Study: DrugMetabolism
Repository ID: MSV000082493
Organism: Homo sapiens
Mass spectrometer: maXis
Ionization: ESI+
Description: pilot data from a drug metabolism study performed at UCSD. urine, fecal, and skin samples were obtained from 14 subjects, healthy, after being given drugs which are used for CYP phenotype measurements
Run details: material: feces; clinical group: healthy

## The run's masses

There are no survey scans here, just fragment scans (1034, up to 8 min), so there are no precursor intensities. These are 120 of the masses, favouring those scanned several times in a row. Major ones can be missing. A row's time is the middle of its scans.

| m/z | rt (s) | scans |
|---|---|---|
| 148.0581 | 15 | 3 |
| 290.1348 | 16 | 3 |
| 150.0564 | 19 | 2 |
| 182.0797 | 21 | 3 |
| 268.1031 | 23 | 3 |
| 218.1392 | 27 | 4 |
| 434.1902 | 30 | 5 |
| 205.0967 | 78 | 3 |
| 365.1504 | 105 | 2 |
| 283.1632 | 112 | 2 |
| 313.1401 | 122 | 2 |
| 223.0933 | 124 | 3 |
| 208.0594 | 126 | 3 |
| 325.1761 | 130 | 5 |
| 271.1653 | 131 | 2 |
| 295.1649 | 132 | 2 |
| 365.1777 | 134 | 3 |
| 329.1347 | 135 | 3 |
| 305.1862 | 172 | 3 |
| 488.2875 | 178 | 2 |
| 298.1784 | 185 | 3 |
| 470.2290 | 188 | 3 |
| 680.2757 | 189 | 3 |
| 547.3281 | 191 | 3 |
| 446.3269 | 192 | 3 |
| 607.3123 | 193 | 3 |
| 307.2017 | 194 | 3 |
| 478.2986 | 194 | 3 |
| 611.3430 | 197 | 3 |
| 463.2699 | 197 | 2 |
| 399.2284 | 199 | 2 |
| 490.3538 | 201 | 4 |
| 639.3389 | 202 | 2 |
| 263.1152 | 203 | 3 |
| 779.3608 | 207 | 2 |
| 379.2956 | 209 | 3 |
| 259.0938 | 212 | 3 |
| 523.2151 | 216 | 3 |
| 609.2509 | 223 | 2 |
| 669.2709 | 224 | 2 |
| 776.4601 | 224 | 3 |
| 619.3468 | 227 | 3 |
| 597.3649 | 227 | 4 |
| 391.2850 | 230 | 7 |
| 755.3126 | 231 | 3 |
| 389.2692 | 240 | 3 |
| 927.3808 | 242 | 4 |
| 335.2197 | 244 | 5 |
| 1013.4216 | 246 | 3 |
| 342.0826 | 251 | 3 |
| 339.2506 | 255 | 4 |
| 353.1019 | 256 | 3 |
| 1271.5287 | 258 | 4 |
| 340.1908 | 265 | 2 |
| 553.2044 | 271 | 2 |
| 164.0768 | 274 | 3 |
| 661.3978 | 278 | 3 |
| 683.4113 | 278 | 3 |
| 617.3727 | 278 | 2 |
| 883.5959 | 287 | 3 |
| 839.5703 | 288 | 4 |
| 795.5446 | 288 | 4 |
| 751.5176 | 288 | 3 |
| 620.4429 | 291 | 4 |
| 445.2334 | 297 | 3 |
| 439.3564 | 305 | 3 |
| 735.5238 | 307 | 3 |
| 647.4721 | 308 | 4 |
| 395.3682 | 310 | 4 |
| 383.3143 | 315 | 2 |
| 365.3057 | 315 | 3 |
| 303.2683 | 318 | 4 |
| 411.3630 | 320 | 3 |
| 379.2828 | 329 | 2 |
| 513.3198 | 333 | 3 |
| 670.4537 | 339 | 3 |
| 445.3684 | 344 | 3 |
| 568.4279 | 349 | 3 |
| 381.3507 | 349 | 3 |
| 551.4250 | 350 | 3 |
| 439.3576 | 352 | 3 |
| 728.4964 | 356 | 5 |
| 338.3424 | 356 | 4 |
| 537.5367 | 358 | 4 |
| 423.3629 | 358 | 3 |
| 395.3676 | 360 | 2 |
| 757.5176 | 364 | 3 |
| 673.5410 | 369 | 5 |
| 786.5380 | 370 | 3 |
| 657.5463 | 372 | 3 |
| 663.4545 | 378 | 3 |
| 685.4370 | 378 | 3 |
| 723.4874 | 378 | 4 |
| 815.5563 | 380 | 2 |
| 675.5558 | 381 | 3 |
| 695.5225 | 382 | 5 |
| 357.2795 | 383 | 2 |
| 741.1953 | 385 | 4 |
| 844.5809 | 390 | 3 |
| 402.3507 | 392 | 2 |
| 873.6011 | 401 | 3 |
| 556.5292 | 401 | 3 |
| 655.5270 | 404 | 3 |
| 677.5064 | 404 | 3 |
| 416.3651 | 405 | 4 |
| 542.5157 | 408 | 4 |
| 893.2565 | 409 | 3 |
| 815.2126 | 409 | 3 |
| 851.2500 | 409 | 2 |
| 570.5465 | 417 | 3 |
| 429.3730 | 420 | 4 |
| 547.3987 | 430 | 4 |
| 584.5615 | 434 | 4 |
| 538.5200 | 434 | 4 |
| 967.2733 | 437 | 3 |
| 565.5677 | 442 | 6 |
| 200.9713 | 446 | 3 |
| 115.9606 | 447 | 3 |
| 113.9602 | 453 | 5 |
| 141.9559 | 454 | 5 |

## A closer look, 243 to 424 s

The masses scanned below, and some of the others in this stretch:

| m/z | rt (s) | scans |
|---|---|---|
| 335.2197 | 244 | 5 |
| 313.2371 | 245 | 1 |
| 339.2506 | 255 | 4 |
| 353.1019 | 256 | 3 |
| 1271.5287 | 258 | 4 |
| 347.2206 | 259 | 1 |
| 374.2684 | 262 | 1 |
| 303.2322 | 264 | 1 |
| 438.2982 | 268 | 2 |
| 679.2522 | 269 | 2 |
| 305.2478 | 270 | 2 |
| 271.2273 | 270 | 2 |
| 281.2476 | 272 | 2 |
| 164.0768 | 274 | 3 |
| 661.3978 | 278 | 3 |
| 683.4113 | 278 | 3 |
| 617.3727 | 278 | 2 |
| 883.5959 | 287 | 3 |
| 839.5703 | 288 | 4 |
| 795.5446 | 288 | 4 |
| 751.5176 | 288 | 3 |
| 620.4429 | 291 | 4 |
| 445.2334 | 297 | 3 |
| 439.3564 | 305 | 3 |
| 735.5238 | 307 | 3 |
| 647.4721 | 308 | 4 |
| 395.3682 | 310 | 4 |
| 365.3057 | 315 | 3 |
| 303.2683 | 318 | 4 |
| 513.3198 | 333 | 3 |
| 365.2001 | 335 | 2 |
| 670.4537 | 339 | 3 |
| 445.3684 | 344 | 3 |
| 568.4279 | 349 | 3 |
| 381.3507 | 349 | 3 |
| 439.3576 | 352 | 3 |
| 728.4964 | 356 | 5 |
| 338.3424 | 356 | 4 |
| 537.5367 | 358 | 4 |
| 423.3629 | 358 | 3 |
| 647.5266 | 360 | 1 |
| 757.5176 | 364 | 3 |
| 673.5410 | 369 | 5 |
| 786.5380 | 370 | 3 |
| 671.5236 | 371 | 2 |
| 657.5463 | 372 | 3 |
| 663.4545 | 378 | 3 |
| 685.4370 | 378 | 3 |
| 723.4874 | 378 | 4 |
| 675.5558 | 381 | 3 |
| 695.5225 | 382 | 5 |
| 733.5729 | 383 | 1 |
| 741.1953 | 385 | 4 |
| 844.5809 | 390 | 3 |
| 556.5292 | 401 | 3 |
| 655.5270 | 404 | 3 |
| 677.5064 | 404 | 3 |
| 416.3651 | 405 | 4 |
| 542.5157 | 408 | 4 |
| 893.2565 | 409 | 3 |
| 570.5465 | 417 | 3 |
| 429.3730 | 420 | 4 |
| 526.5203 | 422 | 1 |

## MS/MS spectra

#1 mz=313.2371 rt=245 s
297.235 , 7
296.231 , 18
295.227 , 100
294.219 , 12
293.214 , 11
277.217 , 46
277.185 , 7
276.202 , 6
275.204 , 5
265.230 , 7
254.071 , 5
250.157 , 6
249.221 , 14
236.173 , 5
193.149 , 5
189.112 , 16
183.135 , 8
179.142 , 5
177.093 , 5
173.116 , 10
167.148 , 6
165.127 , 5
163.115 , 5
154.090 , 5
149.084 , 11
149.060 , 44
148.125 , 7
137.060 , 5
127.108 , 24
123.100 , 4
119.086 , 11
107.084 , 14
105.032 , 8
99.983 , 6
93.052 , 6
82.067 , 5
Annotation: Likely formula C18H32O4 ([M+H]+, ion C18H33O4+). (p = 0.78).
Fragment ions: 105.032: C7H5O+; 107.084: C8H11+; 119.086: C9H11+; 137.060: C8H9O2+; 149.060: C9H9O2+; 165.127: C11H17O+; 173.116: C9H17O3+; 179.142: C12H19O+; 189.112: C9H17O4+; 249.221: C17H29O+; 277.217: C18H29O2+; 295.227: C18H31O3+

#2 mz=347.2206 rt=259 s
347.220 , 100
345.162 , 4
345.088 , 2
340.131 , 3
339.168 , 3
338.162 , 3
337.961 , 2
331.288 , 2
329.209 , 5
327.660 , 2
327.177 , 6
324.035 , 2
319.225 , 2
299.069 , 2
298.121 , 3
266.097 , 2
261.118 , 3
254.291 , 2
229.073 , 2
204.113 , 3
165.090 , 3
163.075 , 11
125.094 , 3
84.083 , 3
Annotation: Best ion formula, uncertain: C21H31O4+.

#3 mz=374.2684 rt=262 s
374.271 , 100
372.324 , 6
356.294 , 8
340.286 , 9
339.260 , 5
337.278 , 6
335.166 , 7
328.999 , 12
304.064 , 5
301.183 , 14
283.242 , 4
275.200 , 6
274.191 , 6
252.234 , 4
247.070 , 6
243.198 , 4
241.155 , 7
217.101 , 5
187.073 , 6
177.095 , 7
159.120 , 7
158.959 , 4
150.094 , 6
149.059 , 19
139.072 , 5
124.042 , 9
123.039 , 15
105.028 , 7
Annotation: Best ion formula, uncertain: C23H36NO3+.

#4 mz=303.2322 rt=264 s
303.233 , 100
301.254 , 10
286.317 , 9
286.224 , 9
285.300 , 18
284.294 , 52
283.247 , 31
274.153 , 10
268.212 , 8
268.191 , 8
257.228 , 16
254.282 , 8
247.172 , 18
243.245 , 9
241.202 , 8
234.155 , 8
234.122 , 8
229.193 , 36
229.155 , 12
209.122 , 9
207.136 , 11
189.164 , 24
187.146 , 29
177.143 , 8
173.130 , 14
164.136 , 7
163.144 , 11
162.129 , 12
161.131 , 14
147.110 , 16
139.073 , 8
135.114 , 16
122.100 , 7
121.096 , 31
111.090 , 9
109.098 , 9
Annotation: Best ion formula, uncertain: C20H31O2+.

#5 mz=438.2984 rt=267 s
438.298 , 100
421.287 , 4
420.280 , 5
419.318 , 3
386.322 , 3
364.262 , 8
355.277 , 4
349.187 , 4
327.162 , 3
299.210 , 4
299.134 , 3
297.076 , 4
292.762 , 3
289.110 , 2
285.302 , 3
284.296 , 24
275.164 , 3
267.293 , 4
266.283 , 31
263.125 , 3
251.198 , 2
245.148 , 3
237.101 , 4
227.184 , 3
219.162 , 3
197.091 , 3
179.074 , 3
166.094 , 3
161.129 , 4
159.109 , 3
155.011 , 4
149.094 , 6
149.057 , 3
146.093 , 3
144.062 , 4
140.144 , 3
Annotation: Tentatively the lipid LPE O-16:1 (C21H44NO6P, [M+H]+). (p = 0.56).
Fragment ions: 140.144: C9H18N+; 149.094: C10H13O+; 197.091: C7H18O4P+; 266.283: C18H36N+; 284.296: C18H38NO+; 364.262: C18H39NO4P+; 438.298: C21H45NO6P+ (precursor)

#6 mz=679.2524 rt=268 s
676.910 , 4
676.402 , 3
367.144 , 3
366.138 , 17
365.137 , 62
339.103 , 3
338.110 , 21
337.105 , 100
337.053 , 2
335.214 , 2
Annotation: Best ion formula, uncertain: C38H40NaO10+. Another ion of the same compound would help confirm this. (p = 0.55)

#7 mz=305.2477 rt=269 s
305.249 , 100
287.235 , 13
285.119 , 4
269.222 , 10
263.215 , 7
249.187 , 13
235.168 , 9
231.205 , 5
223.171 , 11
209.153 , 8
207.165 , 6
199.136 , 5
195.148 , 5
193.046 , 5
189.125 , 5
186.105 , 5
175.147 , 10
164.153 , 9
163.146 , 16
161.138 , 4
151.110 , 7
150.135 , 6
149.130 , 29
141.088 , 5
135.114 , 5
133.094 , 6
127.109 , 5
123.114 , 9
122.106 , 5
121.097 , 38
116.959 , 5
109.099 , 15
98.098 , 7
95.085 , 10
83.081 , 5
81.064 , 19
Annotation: Ion formula C20H33O2+; adduct and structure open.

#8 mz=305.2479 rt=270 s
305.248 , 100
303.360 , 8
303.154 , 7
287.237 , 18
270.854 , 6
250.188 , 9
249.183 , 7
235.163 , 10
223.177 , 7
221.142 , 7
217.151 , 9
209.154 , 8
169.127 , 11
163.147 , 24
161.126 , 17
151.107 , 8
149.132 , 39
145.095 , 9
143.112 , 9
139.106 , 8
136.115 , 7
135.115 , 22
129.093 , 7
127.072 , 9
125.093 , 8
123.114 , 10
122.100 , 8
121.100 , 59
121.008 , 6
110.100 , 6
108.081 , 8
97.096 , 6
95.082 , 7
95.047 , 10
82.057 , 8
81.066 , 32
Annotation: Ion formula C20H33O2+; adduct and structure open.

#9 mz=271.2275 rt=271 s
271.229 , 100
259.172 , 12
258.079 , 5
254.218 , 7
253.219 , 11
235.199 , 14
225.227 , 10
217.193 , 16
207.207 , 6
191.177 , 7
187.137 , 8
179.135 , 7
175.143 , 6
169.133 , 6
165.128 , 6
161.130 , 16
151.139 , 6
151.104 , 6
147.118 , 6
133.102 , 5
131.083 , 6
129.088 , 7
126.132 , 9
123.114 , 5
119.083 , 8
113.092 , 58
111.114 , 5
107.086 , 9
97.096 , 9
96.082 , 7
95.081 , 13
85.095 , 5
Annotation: No formula scored well. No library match.

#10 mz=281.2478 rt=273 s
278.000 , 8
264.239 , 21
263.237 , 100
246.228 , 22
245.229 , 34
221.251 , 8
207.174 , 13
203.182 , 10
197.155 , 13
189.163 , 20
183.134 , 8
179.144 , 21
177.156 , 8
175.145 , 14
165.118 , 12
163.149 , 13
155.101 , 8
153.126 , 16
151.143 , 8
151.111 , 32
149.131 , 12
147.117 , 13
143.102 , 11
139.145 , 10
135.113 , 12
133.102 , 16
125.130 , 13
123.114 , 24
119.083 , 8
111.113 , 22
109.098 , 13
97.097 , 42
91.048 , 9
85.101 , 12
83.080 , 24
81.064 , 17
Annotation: Ion formula C18H33O2+; adduct and structure open.

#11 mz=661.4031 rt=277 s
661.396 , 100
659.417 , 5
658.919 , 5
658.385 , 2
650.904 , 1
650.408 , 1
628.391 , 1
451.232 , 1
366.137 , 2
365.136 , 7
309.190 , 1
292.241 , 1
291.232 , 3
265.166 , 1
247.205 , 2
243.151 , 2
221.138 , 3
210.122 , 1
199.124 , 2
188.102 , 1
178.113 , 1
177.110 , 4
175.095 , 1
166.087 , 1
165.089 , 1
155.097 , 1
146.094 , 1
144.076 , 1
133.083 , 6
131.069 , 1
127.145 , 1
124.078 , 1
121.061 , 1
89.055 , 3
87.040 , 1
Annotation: Best ion formula, uncertain: C30H61O15+.

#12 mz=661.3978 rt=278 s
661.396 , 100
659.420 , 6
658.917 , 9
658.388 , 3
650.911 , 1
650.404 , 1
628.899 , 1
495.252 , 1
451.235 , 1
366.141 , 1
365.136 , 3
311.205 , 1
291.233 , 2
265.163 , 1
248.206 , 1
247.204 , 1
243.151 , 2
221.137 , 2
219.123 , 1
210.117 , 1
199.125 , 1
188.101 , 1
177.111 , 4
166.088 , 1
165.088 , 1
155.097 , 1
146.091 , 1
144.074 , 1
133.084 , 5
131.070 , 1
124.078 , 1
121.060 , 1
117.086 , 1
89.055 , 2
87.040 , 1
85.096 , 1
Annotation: Best ion formula, uncertain: C30H61O15+.

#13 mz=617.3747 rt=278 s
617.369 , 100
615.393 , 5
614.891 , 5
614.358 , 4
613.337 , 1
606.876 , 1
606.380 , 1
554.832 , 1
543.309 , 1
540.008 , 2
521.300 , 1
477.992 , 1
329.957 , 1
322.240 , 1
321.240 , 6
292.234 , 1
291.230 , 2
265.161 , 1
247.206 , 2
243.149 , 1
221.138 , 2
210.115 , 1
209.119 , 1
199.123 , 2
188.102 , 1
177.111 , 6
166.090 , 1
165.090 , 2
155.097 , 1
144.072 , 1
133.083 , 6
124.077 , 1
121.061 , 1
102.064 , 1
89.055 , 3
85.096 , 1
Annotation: Best ion formula, uncertain: C28H57O14+. A better scan would help confirm this.

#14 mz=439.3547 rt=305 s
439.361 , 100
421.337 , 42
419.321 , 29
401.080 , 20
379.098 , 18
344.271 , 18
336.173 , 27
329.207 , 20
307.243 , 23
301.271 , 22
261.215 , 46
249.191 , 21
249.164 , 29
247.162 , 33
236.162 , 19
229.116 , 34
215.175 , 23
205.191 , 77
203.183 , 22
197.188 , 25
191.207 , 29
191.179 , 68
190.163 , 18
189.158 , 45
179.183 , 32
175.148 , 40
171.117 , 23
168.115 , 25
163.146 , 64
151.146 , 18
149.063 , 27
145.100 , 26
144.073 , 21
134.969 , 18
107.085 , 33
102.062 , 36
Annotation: Tentative formulas, best first: C25H47N2O4+, score 0.16. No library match.

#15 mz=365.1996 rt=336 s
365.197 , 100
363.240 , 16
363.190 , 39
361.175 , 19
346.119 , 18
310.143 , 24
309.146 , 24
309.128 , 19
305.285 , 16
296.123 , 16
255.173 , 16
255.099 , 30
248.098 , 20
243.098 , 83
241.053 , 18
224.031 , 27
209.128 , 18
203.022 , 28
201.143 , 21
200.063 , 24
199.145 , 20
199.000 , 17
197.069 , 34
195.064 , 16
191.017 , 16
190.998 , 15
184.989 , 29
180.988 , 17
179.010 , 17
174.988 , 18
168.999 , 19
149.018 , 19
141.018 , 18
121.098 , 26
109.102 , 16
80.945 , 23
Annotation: Small ions: 109.102 C8H13+. No formula scored well. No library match.

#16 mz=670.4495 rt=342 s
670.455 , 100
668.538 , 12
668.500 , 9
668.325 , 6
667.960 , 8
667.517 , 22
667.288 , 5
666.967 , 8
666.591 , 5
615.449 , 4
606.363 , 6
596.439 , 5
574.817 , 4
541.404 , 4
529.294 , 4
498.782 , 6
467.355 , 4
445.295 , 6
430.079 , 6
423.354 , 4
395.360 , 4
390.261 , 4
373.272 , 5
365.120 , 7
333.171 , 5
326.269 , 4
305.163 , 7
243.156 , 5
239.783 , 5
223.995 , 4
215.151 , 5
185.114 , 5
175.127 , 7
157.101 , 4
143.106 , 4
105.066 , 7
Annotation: Losses from the precursor: C5H7NO3 to 541.404. Small ions: 157.101 C12H13+. No formula scored well. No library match.

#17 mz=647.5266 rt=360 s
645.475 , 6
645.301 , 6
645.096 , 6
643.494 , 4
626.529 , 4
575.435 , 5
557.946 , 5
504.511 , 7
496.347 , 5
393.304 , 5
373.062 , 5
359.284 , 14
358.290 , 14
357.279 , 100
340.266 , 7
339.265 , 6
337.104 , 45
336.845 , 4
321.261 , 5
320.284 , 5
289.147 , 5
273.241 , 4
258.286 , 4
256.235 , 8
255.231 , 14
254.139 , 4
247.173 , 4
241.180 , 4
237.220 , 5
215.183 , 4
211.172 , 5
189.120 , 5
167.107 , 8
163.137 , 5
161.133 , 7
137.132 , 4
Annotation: Best ion formula, uncertain: C40H71O6+. (p = 0.57).
Fragment ions: 137.132: C10H17+; 161.133: C12H17+; 167.107: C10H15O2+; 237.220: C16H29O+; 241.180: C14H25O3+; 255.231: C16H31O2+; 273.241: C16H33O3+; 321.261: C17H37O5+; 339.265: C24H35O+; 357.279: C24H37O2+

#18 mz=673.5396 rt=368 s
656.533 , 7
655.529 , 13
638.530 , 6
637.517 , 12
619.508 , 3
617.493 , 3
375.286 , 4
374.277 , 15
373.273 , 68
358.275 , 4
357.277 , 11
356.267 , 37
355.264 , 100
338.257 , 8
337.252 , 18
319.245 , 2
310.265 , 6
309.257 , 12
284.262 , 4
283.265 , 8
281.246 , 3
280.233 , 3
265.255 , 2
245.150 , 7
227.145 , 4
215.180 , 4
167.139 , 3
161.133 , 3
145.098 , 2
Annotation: Likely formula C42H72O6 ([M+H]+, ion C42H73O6+). (p = 0.90). Likely class: Steroids and steroid derivatives.
Fragment ions: 309.257: C23H33+; 337.252: C24H33O+; 355.264: C24H35O2+; 357.277: C24H37O2+; 373.273: C24H37O3+; 375.286: C24H39O3+; 637.517: C42H69O4+; 655.529: C42H71O5+
Structure candidates for C42H72O6 [M+H]+, most likely first: CCCCCCC(O)CCCCCCCCCCC(=O)OC1CCC2(C)C(CCC3C2CC(=O)C2(C)C(C(C)CCC(=O)O)CCC32)C1 (in silico), p=0.09; CCCCCCCCC=CCCCCCCCC(=O)OC1CCC2(C)C(C1)CC(O)C1C2CC(O)C2(C)C(C(C)CCC(=O)O)CCC12, p=0.07; something else, p=0.84

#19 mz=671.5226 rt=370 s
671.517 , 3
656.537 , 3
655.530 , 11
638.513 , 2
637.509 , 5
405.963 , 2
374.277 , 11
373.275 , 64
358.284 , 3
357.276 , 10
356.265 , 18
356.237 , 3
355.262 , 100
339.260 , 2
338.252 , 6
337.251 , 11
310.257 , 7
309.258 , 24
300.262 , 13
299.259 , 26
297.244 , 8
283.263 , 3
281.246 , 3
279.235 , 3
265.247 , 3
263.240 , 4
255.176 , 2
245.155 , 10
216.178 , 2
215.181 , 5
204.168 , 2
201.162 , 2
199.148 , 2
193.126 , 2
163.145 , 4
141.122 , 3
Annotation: Likely formula C42H70O6 ([M+H]+, ion C42H71O6+). (p = 0.93). Likely class: Steroids and steroid derivatives.
Fragment ions: 245.155: C16H21O2+; 297.244: C18H33O3+; 299.259: C18H35O3+; 309.258: C23H33+; 337.251: C24H33O+; 355.262: C24H35O2+; 357.276: C24H37O2+; 373.275: C24H37O3+; 671.517: C42H71O6+ (precursor)

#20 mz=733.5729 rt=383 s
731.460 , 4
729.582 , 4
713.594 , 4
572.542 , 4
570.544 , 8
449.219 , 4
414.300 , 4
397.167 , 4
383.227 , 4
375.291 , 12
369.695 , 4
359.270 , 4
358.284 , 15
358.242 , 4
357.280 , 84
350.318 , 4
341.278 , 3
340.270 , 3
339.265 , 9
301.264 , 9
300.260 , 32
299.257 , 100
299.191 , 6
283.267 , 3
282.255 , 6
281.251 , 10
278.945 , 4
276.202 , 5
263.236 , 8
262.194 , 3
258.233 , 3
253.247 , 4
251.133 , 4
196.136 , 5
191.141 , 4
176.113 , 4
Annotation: Best ion formula, uncertain: C41H82O8P+. (p = 0.55).
Fragment ions: 263.236: C18H31O+; 299.257: C18H35O3+; 357.280: C24H37O2+; 375.291: C24H39O3+

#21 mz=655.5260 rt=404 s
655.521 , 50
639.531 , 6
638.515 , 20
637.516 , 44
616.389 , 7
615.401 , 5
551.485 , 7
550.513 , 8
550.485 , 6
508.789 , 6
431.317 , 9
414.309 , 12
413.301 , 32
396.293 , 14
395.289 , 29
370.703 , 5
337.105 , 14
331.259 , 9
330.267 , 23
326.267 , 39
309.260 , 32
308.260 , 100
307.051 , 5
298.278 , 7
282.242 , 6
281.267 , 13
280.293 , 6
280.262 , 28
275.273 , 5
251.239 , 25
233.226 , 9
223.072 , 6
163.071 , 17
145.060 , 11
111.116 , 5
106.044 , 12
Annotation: Likely formula C37H70N2O7 ([M+H]+, ion C37H71N2O7+). (p = 0.99). Likely class: Carboxylic acids and derivatives.
Fragment ions: 111.116: C8H15+; 145.060: C5H9N2O3+; 163.071: C5H11N2O4+; 233.226: C17H29+; 275.273: C20H35+; 280.262: C18H34NO+; 282.242: C17H32NO2+; 308.260: C19H34NO2+; 326.267: C19H36NO3+; 395.289: C22H39N2O4+; 396.293: C19H42NO7+; 413.301: C22H41N2O5+; 550.485: C34H64NO4+; 550.513: C35H68NO3+; 637.516: C37H69N2O6+; 655.521: C37H71N2O7+ (precursor)
Structure candidates for C37H70N2O7 [M+H]+, most likely first: CC(C)CCCCCCCCCCCC(=O)OC(CCCCCCCCCCCC(C)C)CC(=O)NCC(=O)NC(CO)C(=O)O, p=0.45; NAGlySer 15:0/17:0, CCCCCCCCCCCCCCC(=O)OC(CCCCCCCC)CCCCCCCC(=O)NCC(=O)NC(CO)C(=O)O, p=0.17; something else, p=0.38

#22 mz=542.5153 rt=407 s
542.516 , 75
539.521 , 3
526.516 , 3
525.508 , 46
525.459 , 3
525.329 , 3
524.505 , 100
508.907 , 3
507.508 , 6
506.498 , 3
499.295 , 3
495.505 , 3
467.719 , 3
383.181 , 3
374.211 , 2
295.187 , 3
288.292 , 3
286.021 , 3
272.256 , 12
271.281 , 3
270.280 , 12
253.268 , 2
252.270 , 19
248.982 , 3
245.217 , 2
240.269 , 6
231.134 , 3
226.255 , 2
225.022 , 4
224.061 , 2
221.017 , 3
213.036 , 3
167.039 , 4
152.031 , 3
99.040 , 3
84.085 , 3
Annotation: Likely formula C33H67NO4 ([M+H]+, ion C33H68NO4+). (p = 0.95). Likely class: Sphingolipids.
Fragment ions: 240.269: C16H34N+; 252.270: C17H34N+; 270.280: C17H36NO+; 272.256: C16H34NO2+; 524.505: C33H66NO3+; 542.516: C33H68NO4+ (precursor)

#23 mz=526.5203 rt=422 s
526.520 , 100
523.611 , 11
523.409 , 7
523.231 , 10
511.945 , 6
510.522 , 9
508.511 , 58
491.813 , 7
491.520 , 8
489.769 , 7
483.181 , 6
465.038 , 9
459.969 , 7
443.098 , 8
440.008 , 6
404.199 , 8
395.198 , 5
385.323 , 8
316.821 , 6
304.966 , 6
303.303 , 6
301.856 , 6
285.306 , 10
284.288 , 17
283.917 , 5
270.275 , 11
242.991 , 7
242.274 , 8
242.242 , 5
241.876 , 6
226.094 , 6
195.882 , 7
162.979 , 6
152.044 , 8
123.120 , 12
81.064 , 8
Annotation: Best ion formula, uncertain: C33H68NO3+.

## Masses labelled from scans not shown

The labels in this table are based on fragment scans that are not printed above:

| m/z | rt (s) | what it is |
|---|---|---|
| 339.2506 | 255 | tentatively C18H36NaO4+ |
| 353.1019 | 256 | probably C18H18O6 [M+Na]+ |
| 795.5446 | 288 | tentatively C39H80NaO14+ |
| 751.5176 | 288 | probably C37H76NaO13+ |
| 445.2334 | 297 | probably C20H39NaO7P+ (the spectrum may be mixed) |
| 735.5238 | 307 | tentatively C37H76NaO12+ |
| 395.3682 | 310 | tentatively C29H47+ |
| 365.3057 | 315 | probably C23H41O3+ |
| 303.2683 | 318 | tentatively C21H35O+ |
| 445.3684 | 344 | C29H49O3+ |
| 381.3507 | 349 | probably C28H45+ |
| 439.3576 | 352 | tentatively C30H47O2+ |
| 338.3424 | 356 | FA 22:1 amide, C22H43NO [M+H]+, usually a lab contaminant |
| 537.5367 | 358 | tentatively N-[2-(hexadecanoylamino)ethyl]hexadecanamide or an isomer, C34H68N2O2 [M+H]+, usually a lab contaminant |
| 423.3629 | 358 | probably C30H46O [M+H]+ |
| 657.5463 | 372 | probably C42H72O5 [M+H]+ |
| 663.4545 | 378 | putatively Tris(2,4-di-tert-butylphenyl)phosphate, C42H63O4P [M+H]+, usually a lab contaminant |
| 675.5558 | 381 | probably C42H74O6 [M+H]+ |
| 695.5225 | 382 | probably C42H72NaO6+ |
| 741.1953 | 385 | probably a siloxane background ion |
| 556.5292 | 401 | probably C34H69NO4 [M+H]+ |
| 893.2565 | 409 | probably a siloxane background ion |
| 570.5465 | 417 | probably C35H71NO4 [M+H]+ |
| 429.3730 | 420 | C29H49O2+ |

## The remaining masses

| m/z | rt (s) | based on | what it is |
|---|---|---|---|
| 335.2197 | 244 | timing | probably [M+Na]+ of the molecule that gives 313.2371 (C18H32O4) |
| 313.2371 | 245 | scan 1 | probably C18H32O4 [M+H]+ |
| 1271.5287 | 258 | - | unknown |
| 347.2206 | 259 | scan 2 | tentatively C21H31O4+ |
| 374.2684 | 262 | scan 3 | tentatively C23H36NO3+ |
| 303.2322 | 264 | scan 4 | tentatively C20H31O2+ |
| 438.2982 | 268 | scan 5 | tentatively LPE O-16:1, C21H44NO6P [M+H]+ |
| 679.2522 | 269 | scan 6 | tentatively C38H40NaO10+ |
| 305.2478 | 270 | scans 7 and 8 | probably C20H33O2+ |
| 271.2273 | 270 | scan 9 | unknown |
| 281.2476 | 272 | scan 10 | probably C18H33O2+ |
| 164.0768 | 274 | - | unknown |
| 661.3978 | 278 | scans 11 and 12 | tentatively C30H61O15+, in a PEG-type series, so probably a contaminant |
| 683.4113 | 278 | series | probably an ethoxylated polymer, one of a series with steps of C2H4O |
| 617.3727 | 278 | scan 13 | tentatively C28H57O14+, in a PEG-type series, so probably a contaminant |
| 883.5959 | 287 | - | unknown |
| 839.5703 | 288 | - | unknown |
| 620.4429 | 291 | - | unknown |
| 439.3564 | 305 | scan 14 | unknown |
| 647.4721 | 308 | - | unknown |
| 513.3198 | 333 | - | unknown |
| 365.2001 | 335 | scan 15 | unknown |
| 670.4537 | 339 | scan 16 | unknown |
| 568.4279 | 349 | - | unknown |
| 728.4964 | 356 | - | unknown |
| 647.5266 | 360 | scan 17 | tentatively C40H71O6+ |
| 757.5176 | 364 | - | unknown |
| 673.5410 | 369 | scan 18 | probably C42H72O6 [M+H]+ |
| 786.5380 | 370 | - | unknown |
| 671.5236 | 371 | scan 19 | probably C42H70O6 [M+H]+ |
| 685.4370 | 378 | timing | probably [M+Na]+ of the molecule that gives 663.4545 (putatively Tris(2,4-di-tert-butylphenyl)phosphate), usually a lab contaminant |
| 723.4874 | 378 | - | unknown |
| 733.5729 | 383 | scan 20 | tentatively C41H82O8P+ |
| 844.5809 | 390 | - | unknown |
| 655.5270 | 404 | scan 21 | probably C37H70N2O7 [M+H]+ |
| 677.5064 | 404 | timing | probably [M+Na]+ of the molecule that gives 655.5270 (C37H70N2O7) |
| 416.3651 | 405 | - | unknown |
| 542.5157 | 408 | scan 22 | probably C33H67NO4 [M+H]+ |
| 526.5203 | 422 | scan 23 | tentatively C33H68NO3+ |

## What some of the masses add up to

- At 245 s, 2 masses probably come from one molecule, C18H32O4: 313.2371 [M+H]+ and 335.2197 [M+Na]+.
- At 378 s, 2 masses probably come from one molecule, putatively Tris(2,4-di-tert-butylphenyl)phosphate (C42H63O4P), usually a lab contaminant: 663.4545 [M+H]+ and 685.4370 [M+Na]+.
- At 404 s, 2 masses probably come from one molecule, C37H70N2O7: 655.5270 [M+H]+ and 677.5064 [M+Na]+.